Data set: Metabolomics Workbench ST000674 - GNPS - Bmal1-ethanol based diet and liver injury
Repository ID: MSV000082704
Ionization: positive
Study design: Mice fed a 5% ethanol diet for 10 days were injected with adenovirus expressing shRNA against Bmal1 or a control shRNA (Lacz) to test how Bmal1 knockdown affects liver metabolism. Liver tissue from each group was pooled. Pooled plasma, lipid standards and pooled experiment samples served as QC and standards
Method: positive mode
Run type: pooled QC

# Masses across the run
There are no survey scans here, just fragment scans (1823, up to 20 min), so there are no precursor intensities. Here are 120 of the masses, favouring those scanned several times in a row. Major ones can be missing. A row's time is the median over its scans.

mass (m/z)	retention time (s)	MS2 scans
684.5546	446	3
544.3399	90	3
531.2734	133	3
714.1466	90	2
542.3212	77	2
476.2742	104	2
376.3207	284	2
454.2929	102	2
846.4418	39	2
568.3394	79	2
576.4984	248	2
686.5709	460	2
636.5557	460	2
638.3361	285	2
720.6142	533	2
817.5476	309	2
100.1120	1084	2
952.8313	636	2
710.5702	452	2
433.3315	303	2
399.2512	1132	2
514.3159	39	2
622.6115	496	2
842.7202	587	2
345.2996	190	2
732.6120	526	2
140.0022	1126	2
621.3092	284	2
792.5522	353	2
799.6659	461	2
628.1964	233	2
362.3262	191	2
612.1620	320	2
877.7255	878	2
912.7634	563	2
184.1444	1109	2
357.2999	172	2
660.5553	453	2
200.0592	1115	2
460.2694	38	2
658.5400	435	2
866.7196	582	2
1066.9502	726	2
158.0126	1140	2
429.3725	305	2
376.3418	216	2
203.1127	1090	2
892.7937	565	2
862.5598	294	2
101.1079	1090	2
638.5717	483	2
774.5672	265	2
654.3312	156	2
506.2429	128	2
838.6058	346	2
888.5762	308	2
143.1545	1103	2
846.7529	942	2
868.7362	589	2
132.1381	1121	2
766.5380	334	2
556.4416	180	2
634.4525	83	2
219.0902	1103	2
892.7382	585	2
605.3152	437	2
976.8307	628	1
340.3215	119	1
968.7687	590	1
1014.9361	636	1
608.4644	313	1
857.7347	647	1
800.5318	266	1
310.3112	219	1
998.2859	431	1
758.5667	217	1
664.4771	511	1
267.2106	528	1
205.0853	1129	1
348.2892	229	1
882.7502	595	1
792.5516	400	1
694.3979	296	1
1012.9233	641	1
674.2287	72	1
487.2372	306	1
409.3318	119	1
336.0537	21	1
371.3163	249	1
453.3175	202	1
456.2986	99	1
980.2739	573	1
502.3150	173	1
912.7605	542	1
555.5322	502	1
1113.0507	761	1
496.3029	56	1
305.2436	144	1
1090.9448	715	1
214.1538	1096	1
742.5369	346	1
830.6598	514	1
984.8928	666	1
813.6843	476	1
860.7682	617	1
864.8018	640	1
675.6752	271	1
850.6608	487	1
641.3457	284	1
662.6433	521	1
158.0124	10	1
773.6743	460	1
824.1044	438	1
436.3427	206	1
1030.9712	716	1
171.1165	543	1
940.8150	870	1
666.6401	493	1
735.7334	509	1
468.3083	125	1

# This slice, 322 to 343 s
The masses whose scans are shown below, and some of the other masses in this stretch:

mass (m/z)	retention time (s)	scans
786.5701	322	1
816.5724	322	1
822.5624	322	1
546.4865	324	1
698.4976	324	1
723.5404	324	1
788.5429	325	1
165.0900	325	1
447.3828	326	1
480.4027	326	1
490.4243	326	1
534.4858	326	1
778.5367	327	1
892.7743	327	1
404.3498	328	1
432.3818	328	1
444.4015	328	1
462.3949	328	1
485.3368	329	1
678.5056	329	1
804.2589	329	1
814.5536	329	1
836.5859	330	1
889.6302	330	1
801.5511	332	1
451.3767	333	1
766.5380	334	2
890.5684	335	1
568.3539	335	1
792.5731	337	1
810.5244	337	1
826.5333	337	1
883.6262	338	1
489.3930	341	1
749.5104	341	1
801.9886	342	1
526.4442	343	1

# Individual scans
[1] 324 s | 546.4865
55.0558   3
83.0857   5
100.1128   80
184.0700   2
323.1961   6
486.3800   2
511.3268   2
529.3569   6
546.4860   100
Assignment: Candidate ion formulas, none certain: C35H64NO3+, score 0.53. If right, neutral C35H63NO3, [M+H]+. If C35H64NO3+: assigned product ions: 100.1128 C6H14N+, 83.0857 C6H11+. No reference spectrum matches.

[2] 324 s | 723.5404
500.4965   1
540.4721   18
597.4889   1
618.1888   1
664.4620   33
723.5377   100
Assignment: Best ion formula, uncertain: C39H77N2NaO6P+. A better scan would help confirm this.

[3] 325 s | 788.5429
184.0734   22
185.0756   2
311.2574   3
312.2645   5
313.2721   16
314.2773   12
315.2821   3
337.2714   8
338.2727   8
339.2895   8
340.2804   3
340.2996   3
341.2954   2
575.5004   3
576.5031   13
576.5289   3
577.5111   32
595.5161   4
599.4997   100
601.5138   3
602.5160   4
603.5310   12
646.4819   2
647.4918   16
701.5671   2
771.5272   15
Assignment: The ion is C42H79NO10P+. (p = 0.97).
Assigned peaks:
184.0734 C5H15NO4P+
313.2721 C19H37O3+
339.2895 C21H39O3+
647.4918 C39H67O7+

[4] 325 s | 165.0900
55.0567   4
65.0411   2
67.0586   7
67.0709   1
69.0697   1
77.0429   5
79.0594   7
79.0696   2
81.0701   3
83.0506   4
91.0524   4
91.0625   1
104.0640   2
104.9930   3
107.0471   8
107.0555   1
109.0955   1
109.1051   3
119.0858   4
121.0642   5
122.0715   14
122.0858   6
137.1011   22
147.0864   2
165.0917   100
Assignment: Best ion formula, uncertain: C10H13O2+. This spectrum alone may not be enough to confirm it.

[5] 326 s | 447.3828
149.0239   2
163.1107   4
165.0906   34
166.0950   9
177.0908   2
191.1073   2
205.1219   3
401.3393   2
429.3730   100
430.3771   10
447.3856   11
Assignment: [M+H]+ of C29H50O3; a weak lead is Tocopherylquinone, CC1=C(C)C(=O)C(CCC(C)(O)CCCC(C)CCCC(C)CCCC(C)C)=C(C)C1=O or something close to it. (p = 0.56). Likely class: Prenol lipids.
Assigned peaks:
165.0906 C10H13O2+
429.3730 C29H49O2+ (loss of H2O)
447.3856 precursor

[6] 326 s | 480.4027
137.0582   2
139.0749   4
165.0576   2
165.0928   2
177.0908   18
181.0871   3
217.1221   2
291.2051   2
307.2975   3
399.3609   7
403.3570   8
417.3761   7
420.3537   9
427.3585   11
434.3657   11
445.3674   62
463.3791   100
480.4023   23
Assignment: The ion is C29H54NO4+. (p = 1.00).
Assigned peaks:
177.0908 C11H13O2+
399.3609 C28H47O+
403.3570 C27H47O2+ (loss of C2H7NO2)
427.3585 C29H47O2+ (loss of 2 H2O + NH3)
434.3657 C27H48NO3+ (loss of C2H6O)
445.3674 C29H49O3+ (loss of H2O + NH3)
463.3791 C29H51O4+ (loss of NH3)
480.4023 precursor

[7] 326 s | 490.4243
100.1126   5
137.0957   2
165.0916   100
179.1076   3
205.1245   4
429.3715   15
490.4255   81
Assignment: The ion is C31H56NO3+. (p = 0.96).
Assigned peaks:
100.1126 C6H14N+
165.0916 C10H13O2+
429.3715 C29H49O2+ (loss of C2H7NO)
490.4255 precursor

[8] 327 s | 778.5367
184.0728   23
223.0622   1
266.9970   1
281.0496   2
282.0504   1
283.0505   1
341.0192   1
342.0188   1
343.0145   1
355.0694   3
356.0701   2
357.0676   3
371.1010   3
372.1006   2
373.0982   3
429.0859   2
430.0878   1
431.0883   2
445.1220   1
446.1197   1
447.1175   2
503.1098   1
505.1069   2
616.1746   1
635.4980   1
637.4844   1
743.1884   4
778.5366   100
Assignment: Fragments are those of a phosphatidylcholine. Mass fits PC 36:6, C44H76NO8P, as [M+H]+. Only the total of carbons and double bonds is known.
Assigned peaks:
184.0728 C5H15NO4P+
778.5366 precursor

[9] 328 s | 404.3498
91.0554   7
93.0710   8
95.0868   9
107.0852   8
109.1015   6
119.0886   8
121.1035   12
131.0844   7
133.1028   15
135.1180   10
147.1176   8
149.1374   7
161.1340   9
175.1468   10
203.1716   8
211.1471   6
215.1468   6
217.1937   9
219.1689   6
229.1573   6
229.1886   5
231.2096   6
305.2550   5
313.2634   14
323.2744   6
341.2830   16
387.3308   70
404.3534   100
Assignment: Small ions: 147.1176 C11H15+, 135.1180 C10H15+, 109.1015 C8H13+, 107.0852 C8H11+, 93.0710 C7H9+, 91.0554 C7H7+. Formula: undetermined. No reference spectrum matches.

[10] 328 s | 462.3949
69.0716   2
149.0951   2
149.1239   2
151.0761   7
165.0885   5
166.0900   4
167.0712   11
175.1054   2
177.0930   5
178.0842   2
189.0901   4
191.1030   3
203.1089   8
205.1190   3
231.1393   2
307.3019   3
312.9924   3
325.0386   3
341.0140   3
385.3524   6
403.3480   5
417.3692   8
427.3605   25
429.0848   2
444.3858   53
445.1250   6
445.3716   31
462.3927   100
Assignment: Precursor loses NH3 to 445.3716, H2O to 444.3858, H2O + NH3 to 427.3605. Candidate ion formulas, none certain: C26H56NO3S+, score 0.18. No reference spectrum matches.

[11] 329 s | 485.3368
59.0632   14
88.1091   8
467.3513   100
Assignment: Comes out with scan 5, and together they fit one molecule, C29H50O3, as [M+H]+ there and [M+K]+ here. So this ion is probably C29H50KO3+.

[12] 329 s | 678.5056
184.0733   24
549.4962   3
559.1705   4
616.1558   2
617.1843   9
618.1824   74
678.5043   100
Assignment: The ion is C36H73NO8P+.

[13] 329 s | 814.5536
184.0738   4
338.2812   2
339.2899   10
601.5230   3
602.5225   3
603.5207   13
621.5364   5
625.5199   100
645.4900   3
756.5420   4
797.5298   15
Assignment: Fragments are those of a phosphatidylglycerol (or its isomer BMP). Mass fits PG 38:5, C44H77O10P, as [M+NH4]+.
Assigned peaks:
339.2899 C21H39O3+
603.5207 C35H71O7+
621.5364 C39H74O3P+
797.5298 C44H78O10P+ (loss of NH3)

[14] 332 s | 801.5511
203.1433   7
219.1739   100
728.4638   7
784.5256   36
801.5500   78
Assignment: [M+NH4]+ of C48H69N3O6; best candidate, uncertain: Irganox 3114, CC(C)(C)c1cc(Cn2c(=O)n(Cc3cc(C(C)(C)C)c(O)c(C(C)(C)C)c3)c(=O)n(Cc3cc(C(C)(C)C)c(O)c(C(C)(C)C)c3)c2=O)cc(C(C)(C)C)c1O. (p = 0.66).
Candidates for C48H69N3O6 [M+NH4]+, with the chance of each:
66% Irganox 3114, CC(C)(C)c1cc(Cn2c(=O)n(Cc3cc(C(C)(C)C)c(O)c(C(C)(C)C)c3)c(=O)n(Cc3cc(C(C)(C)C)c(O)c(C(C)(C)C)c3)c2=O)cc(C(C)(C)C)c1O
34% other
Assigned peaks:
203.1433 C14H19O+
219.1739 C15H23O+
728.4638 C44H62N3O6+ (loss of C4H11N)
784.5256 C48H70N3O6+ (loss of NH3)
801.5500 precursor

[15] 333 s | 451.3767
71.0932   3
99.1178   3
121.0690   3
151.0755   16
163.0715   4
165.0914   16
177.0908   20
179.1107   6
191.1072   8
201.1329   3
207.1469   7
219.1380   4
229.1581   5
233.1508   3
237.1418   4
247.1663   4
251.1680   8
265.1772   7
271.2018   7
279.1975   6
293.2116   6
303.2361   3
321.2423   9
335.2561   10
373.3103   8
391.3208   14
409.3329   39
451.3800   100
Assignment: Precursor loses C3H6 to 409.3329. Candidate ion formulas, none certain: C28H51O4+, score 0.68. If right, neutral C28H50O4, [M+H]+. If C28H51O4+: assigned product ions: 409.3329 C25H45O4+, 391.3208 C25H43O3+, 373.3103 C25H41O2+, 335.2561 C21H35O3+, 321.2423 C20H33O3+, 293.2116 C18H29O3+, 279.1975 C17H27O3+, 229.1581 C16H21O+, 219.1380 C14H19O2+, 191.1072 C12H15O2+, 177.0908 C11H13O2+, 165.0914 C10H13O2+, 151.0755 C9H11O2+, 99.1178 C7H15+. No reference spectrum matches.

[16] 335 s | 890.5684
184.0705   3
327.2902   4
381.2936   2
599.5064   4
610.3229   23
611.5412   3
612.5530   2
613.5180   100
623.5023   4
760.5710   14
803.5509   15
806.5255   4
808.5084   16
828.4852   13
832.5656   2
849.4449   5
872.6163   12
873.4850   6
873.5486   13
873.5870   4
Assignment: Lipid PI 37:4 (C46H81O13P, [M+NH4]+); chains and positions are not fixed. (p = 0.93).
Assigned peaks:
327.2902 C20H39O3+
613.5180 C40H69O4+
623.5023 C34H72O7P+
808.5084 C44H75NO10P+
873.5486 C46H82O13P+ (loss of NH3)

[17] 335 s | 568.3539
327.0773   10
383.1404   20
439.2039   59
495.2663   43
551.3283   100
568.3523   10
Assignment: Likely formula C34H47O4P ([M+NH4]+, ion C34H51NO4P+). (p = 0.90).
Candidates for C34H47O4P [M+NH4]+, with the chance of each:
22% bis(2,4-ditert-butylphenyl) phenyl phosphate, CC(C)(C)c1ccc(OP(=O)(Oc2ccccc2)Oc2ccc(C(C)(C)C)cc2C(C)(C)C)c(C(C)(C)C)c1
12% CC(C)(C)c1ccc(OP(=O)(Oc2ccc(C(C)(C)C)cc2)Oc2ccc(C(C)(C)C)cc2C(C)(C)C)cc1 (in silico)
66% other
Assigned peaks:
327.0773 C18H16O4P+
383.1404 C22H24O4P+
439.2039 C26H32O4P+
495.2663 C30H40O4P+ (loss of C4H11N)
551.3283 C34H48O4P+ (loss of NH3)
568.3523 precursor

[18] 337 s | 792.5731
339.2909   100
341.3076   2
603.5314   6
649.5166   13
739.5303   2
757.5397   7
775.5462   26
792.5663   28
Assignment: Likely formula C42H79O10P ([M+NH4]+, ion C42H83NO10P+). (p = 0.97).
Assigned peaks:
339.2909 C21H39O3+
603.5314 C39H71O4+
649.5166 C36H74O7P+
757.5397 C42H78O9P+ (loss of H2O + NH3)
775.5462 C42H80O10P+ (loss of NH3)
792.5663 precursor

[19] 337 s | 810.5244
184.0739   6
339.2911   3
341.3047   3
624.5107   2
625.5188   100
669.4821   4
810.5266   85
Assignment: PS 38:5, C44H76NO10P, [M+H]+; phosphatidylserine by its class-specific fragments. Only the total of carbons and double bonds is known.

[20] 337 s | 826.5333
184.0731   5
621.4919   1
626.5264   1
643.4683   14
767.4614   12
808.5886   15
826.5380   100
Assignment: The ion is C46H78NNaO8P+. (p = 0.99).
Assigned peaks:
767.4614 C43H69NaO8P+ (loss of C3H9N)
826.5380 precursor

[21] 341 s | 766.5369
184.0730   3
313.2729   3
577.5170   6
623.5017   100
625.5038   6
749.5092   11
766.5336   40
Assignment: Best ion formula, uncertain: C43H77NO8P+. (p = 0.65).
Assigned peaks:
577.5170 C37H69O4+
749.5092 C43H74O8P+ (loss of NH3)
766.5336 precursor

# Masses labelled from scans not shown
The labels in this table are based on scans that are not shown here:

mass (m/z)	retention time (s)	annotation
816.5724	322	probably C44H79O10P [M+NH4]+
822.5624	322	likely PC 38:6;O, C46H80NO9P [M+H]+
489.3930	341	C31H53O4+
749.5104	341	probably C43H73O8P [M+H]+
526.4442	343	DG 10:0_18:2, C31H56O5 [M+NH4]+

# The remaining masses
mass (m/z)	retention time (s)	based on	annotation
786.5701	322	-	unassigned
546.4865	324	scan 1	unassigned
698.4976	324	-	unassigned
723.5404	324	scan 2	tentatively C39H77N2NaO6P+
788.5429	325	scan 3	C42H79NO10P+
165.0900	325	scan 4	tentatively C10H13O2+
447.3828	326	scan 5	tentatively Tocopherylquinone or an isomer, C29H50O3 [M+H]+
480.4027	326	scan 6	C29H54NO4+
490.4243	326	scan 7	C31H56NO3+
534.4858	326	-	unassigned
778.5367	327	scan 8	PC 36:6, C44H76NO8P [M+H]+
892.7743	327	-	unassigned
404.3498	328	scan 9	unassigned
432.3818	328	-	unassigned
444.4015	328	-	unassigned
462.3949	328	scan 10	unassigned
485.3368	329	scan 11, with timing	probably [M+K]+ of the molecule that gives 447.3828 (tentatively Tocopherylquinone or an isomer)
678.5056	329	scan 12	probably C36H73NO8P+
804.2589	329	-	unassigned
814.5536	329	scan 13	PG 38:5 or its isomer BMP, C44H77O10P [M+NH4]+
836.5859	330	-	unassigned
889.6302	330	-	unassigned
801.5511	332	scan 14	tentatively Irganox 3114, C48H69N3O6 [M+NH4]+, usually a lab contaminant
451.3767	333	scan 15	unassigned
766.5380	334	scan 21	tentatively C43H77NO8P+
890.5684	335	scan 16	PI 37:4, C46H81O13P [M+NH4]+
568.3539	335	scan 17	probably C34H47O4P [M+NH4]+
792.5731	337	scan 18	probably C42H79O10P [M+NH4]+
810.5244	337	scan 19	PS 38:5, C44H76NO10P [M+H]+
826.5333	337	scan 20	C46H78NNaO8P+
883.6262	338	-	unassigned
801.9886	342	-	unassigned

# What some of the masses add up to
- At 326 s, 2 masses probably come from one molecule, tentatively Tocopherylquinone or an isomer (C29H50O3): 447.3828 [M+H]+ and 485.3368 [M+K]+.